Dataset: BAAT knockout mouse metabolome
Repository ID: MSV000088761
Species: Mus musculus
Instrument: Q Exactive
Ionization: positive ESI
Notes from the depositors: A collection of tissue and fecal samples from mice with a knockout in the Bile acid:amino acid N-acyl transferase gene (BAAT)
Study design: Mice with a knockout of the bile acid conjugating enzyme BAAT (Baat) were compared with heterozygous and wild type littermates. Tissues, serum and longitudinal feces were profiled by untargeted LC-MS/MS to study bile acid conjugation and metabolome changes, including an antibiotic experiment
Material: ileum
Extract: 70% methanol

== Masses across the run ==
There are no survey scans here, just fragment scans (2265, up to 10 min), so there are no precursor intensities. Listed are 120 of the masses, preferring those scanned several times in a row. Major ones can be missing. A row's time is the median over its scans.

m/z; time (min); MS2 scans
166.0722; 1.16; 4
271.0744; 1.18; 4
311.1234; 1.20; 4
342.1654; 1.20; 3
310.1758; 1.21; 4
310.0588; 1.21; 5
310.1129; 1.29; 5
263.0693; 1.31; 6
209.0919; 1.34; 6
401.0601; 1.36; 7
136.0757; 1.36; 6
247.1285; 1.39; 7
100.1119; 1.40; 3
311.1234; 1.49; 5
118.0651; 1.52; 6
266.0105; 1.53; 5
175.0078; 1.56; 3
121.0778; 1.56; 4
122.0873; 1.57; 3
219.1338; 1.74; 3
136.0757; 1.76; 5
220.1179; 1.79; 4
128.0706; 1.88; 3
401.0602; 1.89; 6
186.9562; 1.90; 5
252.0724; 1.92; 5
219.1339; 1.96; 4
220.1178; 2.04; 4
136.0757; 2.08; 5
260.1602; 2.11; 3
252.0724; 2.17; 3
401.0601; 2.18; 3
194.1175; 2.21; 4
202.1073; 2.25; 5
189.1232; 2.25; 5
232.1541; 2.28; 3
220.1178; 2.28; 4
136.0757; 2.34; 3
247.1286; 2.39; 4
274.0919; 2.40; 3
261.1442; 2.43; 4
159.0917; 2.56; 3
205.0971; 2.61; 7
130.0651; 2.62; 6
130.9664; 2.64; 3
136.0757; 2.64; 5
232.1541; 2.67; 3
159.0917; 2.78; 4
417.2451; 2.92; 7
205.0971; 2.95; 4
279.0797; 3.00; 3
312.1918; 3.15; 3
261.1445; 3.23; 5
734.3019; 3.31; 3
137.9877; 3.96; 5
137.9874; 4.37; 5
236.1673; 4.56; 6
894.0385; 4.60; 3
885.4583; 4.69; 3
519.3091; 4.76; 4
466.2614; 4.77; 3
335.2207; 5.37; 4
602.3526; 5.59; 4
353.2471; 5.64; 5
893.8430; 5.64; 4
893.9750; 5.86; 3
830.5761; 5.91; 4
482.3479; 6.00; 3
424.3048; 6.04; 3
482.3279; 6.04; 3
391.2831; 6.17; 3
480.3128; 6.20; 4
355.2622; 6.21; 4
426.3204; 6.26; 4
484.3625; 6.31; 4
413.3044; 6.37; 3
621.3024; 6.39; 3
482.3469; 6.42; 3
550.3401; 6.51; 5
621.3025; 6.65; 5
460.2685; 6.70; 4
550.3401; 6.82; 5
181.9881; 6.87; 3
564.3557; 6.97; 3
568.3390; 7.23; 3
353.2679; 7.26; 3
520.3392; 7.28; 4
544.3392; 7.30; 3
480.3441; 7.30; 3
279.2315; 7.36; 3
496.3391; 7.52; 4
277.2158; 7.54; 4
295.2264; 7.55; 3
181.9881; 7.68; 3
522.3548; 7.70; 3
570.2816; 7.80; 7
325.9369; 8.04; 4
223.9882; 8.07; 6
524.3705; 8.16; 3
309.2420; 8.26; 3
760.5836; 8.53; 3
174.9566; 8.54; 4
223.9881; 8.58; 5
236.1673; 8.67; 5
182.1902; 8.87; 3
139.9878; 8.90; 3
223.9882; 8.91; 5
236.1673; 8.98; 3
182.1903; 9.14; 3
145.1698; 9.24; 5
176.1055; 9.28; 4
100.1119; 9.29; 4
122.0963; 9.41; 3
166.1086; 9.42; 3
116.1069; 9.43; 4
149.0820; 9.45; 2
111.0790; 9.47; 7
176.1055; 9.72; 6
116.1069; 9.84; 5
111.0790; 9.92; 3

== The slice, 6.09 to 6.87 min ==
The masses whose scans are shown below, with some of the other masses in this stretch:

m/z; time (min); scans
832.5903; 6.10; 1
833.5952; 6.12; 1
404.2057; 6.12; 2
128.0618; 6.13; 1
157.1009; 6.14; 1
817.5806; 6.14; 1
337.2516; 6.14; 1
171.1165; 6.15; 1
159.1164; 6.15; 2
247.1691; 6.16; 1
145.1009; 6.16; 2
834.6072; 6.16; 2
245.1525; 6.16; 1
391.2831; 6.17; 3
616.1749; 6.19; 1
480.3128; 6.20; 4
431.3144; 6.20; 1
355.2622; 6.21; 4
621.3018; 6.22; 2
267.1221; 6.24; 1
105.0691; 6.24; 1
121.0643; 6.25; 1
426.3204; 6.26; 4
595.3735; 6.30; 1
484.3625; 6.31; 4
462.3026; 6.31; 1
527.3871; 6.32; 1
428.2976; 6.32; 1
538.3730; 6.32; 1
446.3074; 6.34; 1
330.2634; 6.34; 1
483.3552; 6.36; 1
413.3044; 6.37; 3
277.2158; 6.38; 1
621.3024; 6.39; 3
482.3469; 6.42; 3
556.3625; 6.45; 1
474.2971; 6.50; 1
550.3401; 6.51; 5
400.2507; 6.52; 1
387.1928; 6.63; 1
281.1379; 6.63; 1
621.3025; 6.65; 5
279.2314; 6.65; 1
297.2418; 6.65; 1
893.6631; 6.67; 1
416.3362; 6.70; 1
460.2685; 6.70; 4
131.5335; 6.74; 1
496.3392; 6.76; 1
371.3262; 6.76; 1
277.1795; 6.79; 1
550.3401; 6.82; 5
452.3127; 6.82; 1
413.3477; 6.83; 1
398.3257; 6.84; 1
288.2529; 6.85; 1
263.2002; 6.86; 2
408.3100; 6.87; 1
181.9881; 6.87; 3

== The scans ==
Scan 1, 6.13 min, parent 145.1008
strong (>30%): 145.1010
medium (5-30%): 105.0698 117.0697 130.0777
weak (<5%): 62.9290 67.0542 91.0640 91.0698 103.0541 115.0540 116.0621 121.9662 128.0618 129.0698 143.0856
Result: The ion is C11H13+.
Peak formulas, by exact mass: 145.1010 precursor; 130.0777 C10H10+•; 129.0698 C10H9+ (CH4 lost); 117.0697 C9H9+ (C2H4 lost); 115.0540 C9H7+ (C2H6 lost); 105.0698 C8H9+ (C3H4 lost); 103.0541 C8H7+ (C3H6 lost); 67.0542 C5H7+ (C6H6 lost)

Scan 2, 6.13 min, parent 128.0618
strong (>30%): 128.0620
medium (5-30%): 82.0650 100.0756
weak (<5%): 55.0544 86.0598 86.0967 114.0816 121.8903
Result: Not annotated.

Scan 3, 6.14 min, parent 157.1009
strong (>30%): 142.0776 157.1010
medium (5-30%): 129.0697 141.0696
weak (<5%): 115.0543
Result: The ion is C12H13+.
Peak formulas, by exact mass: 157.1010 precursor; 142.0776 C11H10+•; 141.0696 C11H9+ (CH4 lost); 129.0697 C10H9+ (C2H4 lost)

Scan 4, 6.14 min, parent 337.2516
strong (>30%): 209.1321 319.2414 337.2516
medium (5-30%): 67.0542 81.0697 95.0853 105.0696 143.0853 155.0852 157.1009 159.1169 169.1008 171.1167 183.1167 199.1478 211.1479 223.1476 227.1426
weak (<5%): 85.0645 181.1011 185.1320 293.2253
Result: Ion formula probably C24H33O+. Possibly formed in the source.
Peak formulas, by exact mass: 337.2516 precursor; 319.2414 C24H31+ (H2O lost); 293.2253 C22H29+ (C2H4O lost); 227.1426 C16H19O+; 223.1476 C17H19+; 211.1479 C16H19+; 209.1321 C16H17+; 199.1478 C15H19+; 185.1320 C14H17+; 183.1167 C14H15+; 181.1011 C14H13+; 171.1167 C13H15+; 169.1008 C13H13+; 159.1169 C12H15+; 157.1009 C12H13+; 155.0852 C12H11+; 143.0853 C11H11+; 105.0696 C8H9+; 95.0853 C7H11+; 85.0645 C5H9O+; 81.0697 C6H9+; 67.0542 C5H7+

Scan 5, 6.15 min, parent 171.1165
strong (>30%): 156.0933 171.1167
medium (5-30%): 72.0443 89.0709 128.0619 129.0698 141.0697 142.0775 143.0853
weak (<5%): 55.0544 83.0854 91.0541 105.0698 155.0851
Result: The ion is C13H15+.
Peak formulas, by exact mass: 171.1167 precursor; 156.0933 C12H12+•; 155.0851 C12H11+ (CH4 lost); 143.0853 C11H11+ (C2H4 lost); 142.0775 C11H10+•; 141.0697 C11H9+ (C2H6 lost); 129.0698 C10H9+ (C3H6 lost); 128.0619 C10H8+•; 91.0541 C7H7+ (C6H8 lost); 83.0854 C6H11+ (C7H4 lost)

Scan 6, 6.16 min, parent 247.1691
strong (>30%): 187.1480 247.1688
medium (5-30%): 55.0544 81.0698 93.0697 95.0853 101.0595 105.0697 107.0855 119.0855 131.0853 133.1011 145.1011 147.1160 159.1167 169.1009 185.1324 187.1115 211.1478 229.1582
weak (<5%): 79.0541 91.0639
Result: The ion is C16H23O2+.
Peak formulas, by exact mass: 247.1688 precursor; 229.1582 C16H21O+ (H2O lost); 211.1478 C16H19+ (2 H2O lost); 187.1480 C14H19+ (C2H4O2 lost); 187.1115 C13H15O+ (C3H8O lost); 185.1324 C14H17+ (C2H6O2 lost); 169.1009 C13H13+; 159.1167 C12H15+ (C4H8O2 lost); 147.1160 C11H15+; 145.1011 C11H13+; 133.1011 C10H13+; 131.0853 C10H11+; 119.0855 C9H11+; 107.0855 C8H11+; 105.0697 C8H9+; 101.0595 C5H9O2+; 95.0853 C7H11+; 93.0697 C7H9+; 81.0698 C6H9+; 79.0541 C6H7+; 55.0544 C4H7+

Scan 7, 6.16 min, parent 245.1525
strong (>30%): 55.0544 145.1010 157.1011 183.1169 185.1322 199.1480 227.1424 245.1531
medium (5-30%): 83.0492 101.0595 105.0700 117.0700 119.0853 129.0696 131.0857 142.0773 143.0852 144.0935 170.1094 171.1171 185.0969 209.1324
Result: The ion is C16H21O2+.
Peak formulas, by exact mass: 245.1531 precursor; 227.1424 C16H19O+ (H2O lost); 209.1324 C16H17+ (2 H2O lost); 199.1480 C15H19+ (CH2O2 lost); 185.1322 C14H17+ (C2H4O2 lost); 185.0969 C13H13O+ (C3H8O lost); 183.1169 C14H15+ (C2H6O2 lost); 171.1171 C13H15+ (C3H6O2 lost); 170.1094 C13H14+•; 157.1011 C12H13+ (C4H8O2 lost); 145.1010 C11H13+; 144.0935 C11H12+•; 143.0852 C11H11+; 142.0773 C11H10+•; 131.0857 C10H11+; 129.0696 C10H9+; 119.0853 C9H11+; 117.0700 C9H9+; 105.0700 C8H9+; 101.0595 C5H9O2+; 83.0492 C5H7O+; 55.0544 C4H7+

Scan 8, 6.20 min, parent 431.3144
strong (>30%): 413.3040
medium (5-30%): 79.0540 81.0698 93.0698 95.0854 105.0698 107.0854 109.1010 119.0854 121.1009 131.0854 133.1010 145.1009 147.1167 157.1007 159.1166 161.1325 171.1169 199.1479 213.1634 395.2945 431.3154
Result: The ion is C27H43O4+.
Peak formulas, by exact mass: 431.3154 precursor; 413.3040 C27H41O3+ (H2O lost); 395.2945 C27H39O2+ (2 H2O lost); 213.1634 C16H21+; 199.1479 C15H19+; 171.1169 C13H15+; 161.1325 C12H17+; 159.1166 C12H15+; 157.1007 C12H13+; 147.1167 C11H15+; 145.1009 C11H13+; 133.1010 C10H13+; 131.0854 C10H11+; 121.1009 C9H13+; 119.0854 C9H11+; 109.1010 C8H13+; 107.0854 C8H11+; 105.0698 C8H9+; 95.0854 C7H11+; 93.0698 C7H9+; 81.0698 C6H9+; 79.0540 C6H7+

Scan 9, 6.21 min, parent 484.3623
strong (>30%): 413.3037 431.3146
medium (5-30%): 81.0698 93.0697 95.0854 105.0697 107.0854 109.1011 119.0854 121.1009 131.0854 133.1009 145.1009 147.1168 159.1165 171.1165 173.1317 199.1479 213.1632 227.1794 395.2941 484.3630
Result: The ion is C27H50NO6+.
Peak formulas, by exact mass: 484.3630 precursor; 431.3146 C27H43O4+ (2 H2O + NH3 lost); 413.3037 C27H41O3+; 395.2941 C27H39O2+; 227.1794 C17H23+; 213.1632 C16H21+; 199.1479 C15H19+; 173.1317 C13H17+; 171.1165 C13H15+; 159.1165 C12H15+; 147.1168 C11H15+; 145.1009 C11H13+; 133.1009 C10H13+; 131.0854 C10H11+; 121.1009 C9H13+; 119.0854 C9H11+; 109.1011 C8H13+; 107.0854 C8H11+; 105.0697 C8H9+; 95.0854 C7H11+; 93.0697 C7H9+; 81.0698 C6H9+

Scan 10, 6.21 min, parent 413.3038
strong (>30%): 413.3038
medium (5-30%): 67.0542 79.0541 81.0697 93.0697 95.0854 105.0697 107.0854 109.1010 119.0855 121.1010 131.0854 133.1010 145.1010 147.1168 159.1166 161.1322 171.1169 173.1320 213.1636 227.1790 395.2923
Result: Level 3: related to the [M+H]+ ion of Dehydroeburicoic acid, C=C(CCC(C(=O)O)C1CCC2(C)C3=CCC4C(C)(CCC(O)C4(C)C)C3=CCC12C)C(C)C, with -C4H8 (-56.0626 Da). That gives C27H40O3 ([M+H]+). The scaffold is a hypothesis.
Peak formulas, by exact mass: 413.3038 precursor; 227.1790 C17H23+; 213.1636 C16H21+; 173.1320 C13H17+; 171.1169 C13H15+; 161.1322 C12H17+; 159.1166 C12H15+; 147.1168 C11H15+; 145.1010 C11H13+; 133.1010 C10H13+; 131.0854 C10H11+; 121.1010 C9H13+; 119.0855 C9H11+; 109.1010 C8H13+; 107.0854 C8H11+; 105.0697 C8H9+; 95.0854 C7H11+; 93.0697 C7H9+; 81.0697 C6H9+; 79.0541 C6H7+; 67.0542 C5H7+

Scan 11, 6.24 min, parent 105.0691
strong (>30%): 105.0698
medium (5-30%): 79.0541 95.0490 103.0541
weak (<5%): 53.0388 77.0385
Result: The ion is C8H9+.
Peak formulas, by exact mass: 105.0698 precursor; 79.0541 C6H7+ (C2H2 lost); 77.0385 C6H5+ (C2H4 lost); 53.0388 C4H5+ (C4H4 lost)

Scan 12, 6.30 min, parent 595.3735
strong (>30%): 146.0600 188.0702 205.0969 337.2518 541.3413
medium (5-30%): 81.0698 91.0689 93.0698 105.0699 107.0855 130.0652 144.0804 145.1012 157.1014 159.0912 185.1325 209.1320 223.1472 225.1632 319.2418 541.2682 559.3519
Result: Putatively Trp-CA (C35H50N2O6, [M+H]+): N(C(=O)CCC(C)C1CCC2C3C(O)CC4CC(O)CCC4(C)C3CC(O)C12C)C(Cc1c[nH]c2ccccc12)C(=O)O Stereochemistry is not determined.
Peak formulas, by exact mass: 541.3413 C35H45N2O3+ (3 H2O lost); 337.2518 C24H33O+; 319.2418 C24H31+; 225.1632 C17H21+; 223.1472 C17H19+; 209.1320 C16H17+; 205.0969 C11H13N2O2+ (*NC(Cc1c[nH]c2ccccc12)C(=O)O); 188.0702 C11H10NO2+ (*C(Cc1c[nH]c2ccccc12)C(=O)O); 185.1325 C14H17+; 159.0912 C10H11N2+ tryptophan immonium; 157.1014 C12H13+; 146.0600 C9H8NO+; 145.1012 C11H13+; 144.0804 C10H10N+; 130.0652 C9H8N+ indolylmethyl (quinolinium); 107.0855 C8H11+; 105.0699 C8H9+; 93.0698 C7H9+; 81.0698 C6H9+

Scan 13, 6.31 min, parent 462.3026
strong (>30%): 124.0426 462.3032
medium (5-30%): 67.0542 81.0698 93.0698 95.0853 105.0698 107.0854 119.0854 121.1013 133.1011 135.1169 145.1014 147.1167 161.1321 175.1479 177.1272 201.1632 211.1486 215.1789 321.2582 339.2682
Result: The ion is C27H44NO3S+.
Peak formulas, by exact mass: 462.3032 precursor; 339.2682 C24H35O+; 321.2582 C24H33+; 215.1789 C16H23+; 211.1486 C16H19+; 201.1632 C15H21+; 177.1272 C12H17O+; 175.1479 C13H19+; 161.1321 C12H17+; 147.1167 C11H15+; 145.1014 C11H13+; 135.1169 C10H15+; 133.1011 C10H13+; 124.0426 C3H10NO2S+; 121.1013 C9H13+; 119.0854 C9H11+; 107.0854 C8H11+; 105.0698 C8H9+; 95.0853 C7H11+; 93.0698 C7H9+; 81.0698 C6H9+; 67.0542 C5H7+

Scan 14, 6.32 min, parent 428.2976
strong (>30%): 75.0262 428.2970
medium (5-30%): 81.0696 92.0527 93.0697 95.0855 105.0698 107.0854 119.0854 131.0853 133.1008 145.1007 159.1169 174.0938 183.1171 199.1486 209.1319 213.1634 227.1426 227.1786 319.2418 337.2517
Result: Ion formula probably C27H42NOS+.
Peak formulas, by exact mass: 428.2970 precursor; 337.2517 C24H33O+ (C3H9NS lost); 319.2418 C24H31+; 227.1786 C17H23+; 227.1426 C16H19O+; 213.1634 C16H21+; 209.1319 C16H17+; 199.1486 C15H19+; 183.1171 C14H15+; 174.0938 C8H16NOS+; 159.1169 C12H15+; 145.1007 C11H13+; 133.1008 C10H13+; 131.0853 C10H11+; 119.0854 C9H11+; 107.0854 C8H11+; 105.0698 C8H9+; 95.0855 C7H11+; 93.0697 C7H9+; 92.0527 C3H10NS+; 81.0696 C6H9+; 75.0262 C3H7S+

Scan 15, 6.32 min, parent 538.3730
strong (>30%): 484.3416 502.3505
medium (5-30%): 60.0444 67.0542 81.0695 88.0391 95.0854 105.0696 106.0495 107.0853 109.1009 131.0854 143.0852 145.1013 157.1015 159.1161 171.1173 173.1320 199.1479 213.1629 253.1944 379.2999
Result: Likely formula C30H51NO7 ([M+H]+, ion C30H52NO7+).
Ranked candidates for C30H51NO7 [M+H]+: 0.15 CC(CCCC(C)C1CCC2C3C(O)CC4CC(O)CCC4(C)C3CC(O)C12C)C(=O)NC(CO)C(=O)O (in silico); 0.85 none of these
Peak formulas, by exact mass: 502.3505 C30H48NO5+ (2 H2O lost); 484.3416 C30H46NO4+ (3 H2O lost); 379.2999 C27H39O+; 253.1944 C19H25+; 213.1629 C16H21+; 199.1479 C15H19+; 173.1320 C13H17+; 171.1173 C13H15+; 159.1161 C12H15+; 157.1015 C12H13+; 145.1013 C11H13+; 143.0852 C11H11+; 131.0854 C10H11+; 109.1009 C8H13+; 107.0853 C8H11+; 106.0495 C3H8NO3+; 105.0696 C8H9+; 95.0854 C7H11+; 88.0391 C3H6NO2+; 81.0695 C6H9+; 67.0542 C5H7+; 60.0444 C2H6NO+

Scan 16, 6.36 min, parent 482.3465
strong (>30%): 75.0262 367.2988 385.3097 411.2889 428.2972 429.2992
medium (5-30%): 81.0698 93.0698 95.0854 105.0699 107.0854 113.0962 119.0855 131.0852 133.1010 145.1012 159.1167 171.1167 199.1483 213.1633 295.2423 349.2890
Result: Likely formula C27H44O6 ([M+NH4]+, ion C27H48NO6+).
Ranked candidates for C27H44O6 [M+NH4]+: 0.12 CC(C(=O)O)C(=O)CCC(C)C1CCC2C3C(O)CC4CC(O)CCC4(C)C3CC(O)C12C (in silico); 0.03 CC(CC=CC(CO)C(=O)O)C1CCC2C3C(O)CC4CC(O)CCC4(C)C3CC(O)C12C; 0.85 none of these
Peak formulas, by exact mass: 429.2992 C27H41O4+ (2 H2O + NH3 lost); 411.2889 C27H39O3+; 385.3097 C26H41O2+; 367.2988 C26H39O+; 349.2890 C26H37+; 213.1633 C16H21+; 199.1483 C15H19+; 171.1167 C13H15+; 159.1167 C12H15+; 145.1012 C11H13+; 133.1010 C10H13+; 131.0852 C10H11+; 119.0855 C9H11+; 113.0962 C7H13O+; 107.0854 C8H11+; 105.0699 C8H9+; 95.0854 C7H11+; 93.0698 C7H9+; 81.0698 C6H9+

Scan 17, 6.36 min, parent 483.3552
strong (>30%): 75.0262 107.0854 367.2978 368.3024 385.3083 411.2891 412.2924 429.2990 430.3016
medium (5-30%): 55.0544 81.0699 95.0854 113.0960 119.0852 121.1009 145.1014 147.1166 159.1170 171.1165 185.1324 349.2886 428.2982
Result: Small ions: 171.1165 C13H15+, 159.1170 C12H15+, 147.1166 C11H15+, 145.1014 C11H13+, 121.1009 C9H13+, 119.0852 C9H11+, 113.0960 C7H13O+, 107.0854 C8H11+, 95.0854 C7H11+, 81.0699 C6H9+, 55.0544 C4H7+.

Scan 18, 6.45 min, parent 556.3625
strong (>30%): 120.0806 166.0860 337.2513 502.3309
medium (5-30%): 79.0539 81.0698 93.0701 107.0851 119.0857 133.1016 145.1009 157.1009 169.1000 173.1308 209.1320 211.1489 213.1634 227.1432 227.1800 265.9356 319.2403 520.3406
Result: Formula C33H49NO6, ion [M+H]+. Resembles Phe-CA (CC(CCC(=O)NC(Cc1ccccc1)C(=O)O)C1CCC2C3C(O)CC4CC(O)CCC4(C)C3CC(O)C12C) but not peak for peak; possibly an isomer. Ambiguous: Phe-gMCA (CC(CCC(=O)NC(Cc1ccccc1)C(=O)O)C1CCC2C3C(O)C(O)C4CC(O)CCC4(C)C3CCC12C) fits too.
Peak formulas, by exact mass: 520.3406 C33H46NO4+ (2 H2O lost); 502.3309 C33H44NO3+ (3 H2O lost); 337.2513 C24H33O+; 319.2403 C24H31+; 227.1800 C17H23+; 227.1432 C16H19O+; 213.1634 C16H21+; 209.1320 C16H17+; 169.1000 C13H13+; 166.0860 C9H12NO2+; 157.1009 C12H13+; 145.1009 C11H13+; 133.1016 C10H13+; 120.0806 C8H10N+; 119.0857 C9H11+; 107.0851 C8H11+; 93.0701 C7H9+; 81.0698 C6H9+

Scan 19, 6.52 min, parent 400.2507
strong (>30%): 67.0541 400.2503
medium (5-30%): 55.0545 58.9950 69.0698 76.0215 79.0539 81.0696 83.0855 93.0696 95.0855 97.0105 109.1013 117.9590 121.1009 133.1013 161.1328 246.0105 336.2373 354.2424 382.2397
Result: Ion formula probably C21H38NO4S+.
Peak formulas, by exact mass: 400.2503 precursor; 382.2397 C21H36NO3S+ (H2O lost); 161.1328 C12H17+; 133.1013 C10H13+; 121.1009 C9H13+; 117.9590 C2NO3S+; 109.1013 C8H13+; 97.0105 C5H5S+; 95.0855 C7H11+; 93.0696 C7H9+; 83.0855 C6H11+; 81.0696 C6H9+; 79.0539 C6H7+; 76.0215 C2H6NS+; 69.0698 C5H9+; 67.0541 C5H7+; 58.9950 C2H3S+; 55.0545 C4H7+

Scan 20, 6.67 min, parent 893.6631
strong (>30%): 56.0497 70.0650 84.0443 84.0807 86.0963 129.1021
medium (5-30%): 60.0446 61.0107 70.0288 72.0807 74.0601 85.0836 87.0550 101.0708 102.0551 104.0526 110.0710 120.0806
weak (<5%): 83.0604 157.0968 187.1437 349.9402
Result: Small ions: 129.1021 C6H13N2O+, 120.0806 C8H10N+, 110.0710 C5H8N3+, 102.0551 C4H8NO2+, 101.0708 C4H9N2O+, 87.0550 C3H7N2O+, 86.0963 C5H12N+, 84.0807 C5H10N+, 84.0443 C4H6NO+, 74.0601 C3H8NO+, 72.0807 C4H10N+, 70.0650 C4H8N+, 70.0288 C3H4NO+, 60.0446 C2H6NO+, 56.0497 C3H6N+.

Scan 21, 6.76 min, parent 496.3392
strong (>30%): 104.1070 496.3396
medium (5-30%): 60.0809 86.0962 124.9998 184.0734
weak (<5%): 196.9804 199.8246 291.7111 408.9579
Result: Level 3: C24H51NO7P | [M]+ | LPC 16:0 or isomer. The spectrum gives chain length, not branching or attachment site.
Peak formulas, by exact mass: 496.3396 precursor; 184.0734 C5H15NO4P+; 124.9998 C2H6O4P+; 104.1070 C5H14NO+; 86.0962 C5H12N+; 60.0809 C3H10N+

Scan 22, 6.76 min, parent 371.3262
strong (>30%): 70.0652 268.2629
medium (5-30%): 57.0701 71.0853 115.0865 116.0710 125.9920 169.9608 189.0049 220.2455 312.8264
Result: The ion is C21H43N2O3+.
Peak formulas, by exact mass: 268.2629 C17H34NO+; 116.0710 C5H10NO2+; 115.0865 C5H11N2O+; 71.0853 C5H11+; 70.0652 C4H8N+; 57.0701 C4H9+

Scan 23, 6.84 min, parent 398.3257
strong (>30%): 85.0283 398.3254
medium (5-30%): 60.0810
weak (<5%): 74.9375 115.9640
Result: The ion is C23H44NO4+. Likely class: Fatty Acyls.
Peak formulas, by exact mass: 398.3254 precursor; 85.0283 C4H5O2+; 60.0810 C3H10N+

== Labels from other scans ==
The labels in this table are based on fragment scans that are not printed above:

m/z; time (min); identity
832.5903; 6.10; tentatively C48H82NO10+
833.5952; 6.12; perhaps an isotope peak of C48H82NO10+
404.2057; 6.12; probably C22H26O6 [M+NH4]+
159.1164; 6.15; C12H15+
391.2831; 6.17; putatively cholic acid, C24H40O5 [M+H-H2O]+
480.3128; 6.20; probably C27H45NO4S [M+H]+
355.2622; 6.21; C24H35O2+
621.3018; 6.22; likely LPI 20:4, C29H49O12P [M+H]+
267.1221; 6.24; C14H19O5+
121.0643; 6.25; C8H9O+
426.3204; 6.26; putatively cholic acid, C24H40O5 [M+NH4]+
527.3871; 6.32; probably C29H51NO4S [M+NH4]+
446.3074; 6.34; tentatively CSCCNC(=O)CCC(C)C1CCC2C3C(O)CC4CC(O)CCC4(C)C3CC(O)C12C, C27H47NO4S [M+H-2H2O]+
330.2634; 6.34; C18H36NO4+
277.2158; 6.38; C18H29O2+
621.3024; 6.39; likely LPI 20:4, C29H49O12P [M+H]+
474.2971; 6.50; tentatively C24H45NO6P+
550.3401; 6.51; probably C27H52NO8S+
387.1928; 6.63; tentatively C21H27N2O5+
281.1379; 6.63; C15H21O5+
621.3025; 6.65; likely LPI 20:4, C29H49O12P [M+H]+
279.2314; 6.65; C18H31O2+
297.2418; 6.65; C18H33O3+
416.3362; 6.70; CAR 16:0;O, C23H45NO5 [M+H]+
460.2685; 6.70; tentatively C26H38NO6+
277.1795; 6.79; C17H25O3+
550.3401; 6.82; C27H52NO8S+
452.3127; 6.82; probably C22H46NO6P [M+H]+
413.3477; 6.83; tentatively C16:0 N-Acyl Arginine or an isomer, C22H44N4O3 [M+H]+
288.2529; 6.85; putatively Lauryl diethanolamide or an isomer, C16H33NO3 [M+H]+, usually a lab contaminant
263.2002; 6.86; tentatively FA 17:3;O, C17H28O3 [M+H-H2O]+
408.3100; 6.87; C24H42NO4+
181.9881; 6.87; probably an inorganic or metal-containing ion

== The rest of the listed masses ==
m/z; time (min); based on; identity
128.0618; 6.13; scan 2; unassigned
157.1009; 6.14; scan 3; C12H13+
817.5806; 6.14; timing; probably [2M+H]+ of the molecule that gives 391.2831 (putatively cholic acid)
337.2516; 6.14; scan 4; tentatively C24H33O+
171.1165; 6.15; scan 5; C13H15+
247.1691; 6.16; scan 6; C16H23O2+
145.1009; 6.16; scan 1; C11H13+
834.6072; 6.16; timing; probably [2M+NH4]+ of the molecule that gives 391.2831 (putatively cholic acid)
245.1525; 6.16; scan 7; C16H21O2+
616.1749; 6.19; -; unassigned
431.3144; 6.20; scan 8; C27H43O4+
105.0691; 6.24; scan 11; C8H9+
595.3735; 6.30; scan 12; putatively Trp-CA, C35H50N2O6 [M+H]+
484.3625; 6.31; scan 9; C27H50NO6+
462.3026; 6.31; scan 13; C27H44NO3S+
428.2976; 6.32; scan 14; tentatively C27H42NOS+
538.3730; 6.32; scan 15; probably C30H51NO7 [M+H]+
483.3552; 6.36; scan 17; unassigned
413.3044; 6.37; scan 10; probably C27H40O3 [M+H]+
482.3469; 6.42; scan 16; probably C27H44O6 [M+NH4]+
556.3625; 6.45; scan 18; tentatively Phe-CA or an isomer, C33H49NO6 [M+H]+
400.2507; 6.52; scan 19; tentatively C21H38NO4S+
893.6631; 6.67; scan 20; unassigned
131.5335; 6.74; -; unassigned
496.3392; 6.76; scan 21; tentatively LPC 16:0 or an isomer, C24H51NO7P [M]+
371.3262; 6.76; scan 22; C21H43N2O3+
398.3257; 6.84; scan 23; C23H44NO4+

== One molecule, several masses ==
- At 6.17 min, 3 masses probably come from one molecule, putatively cholic acid (C24H40O5): 391.2831 [M+H-H2O]+, 817.5806 [2M+H]+ and 834.6072 [2M+NH4]+.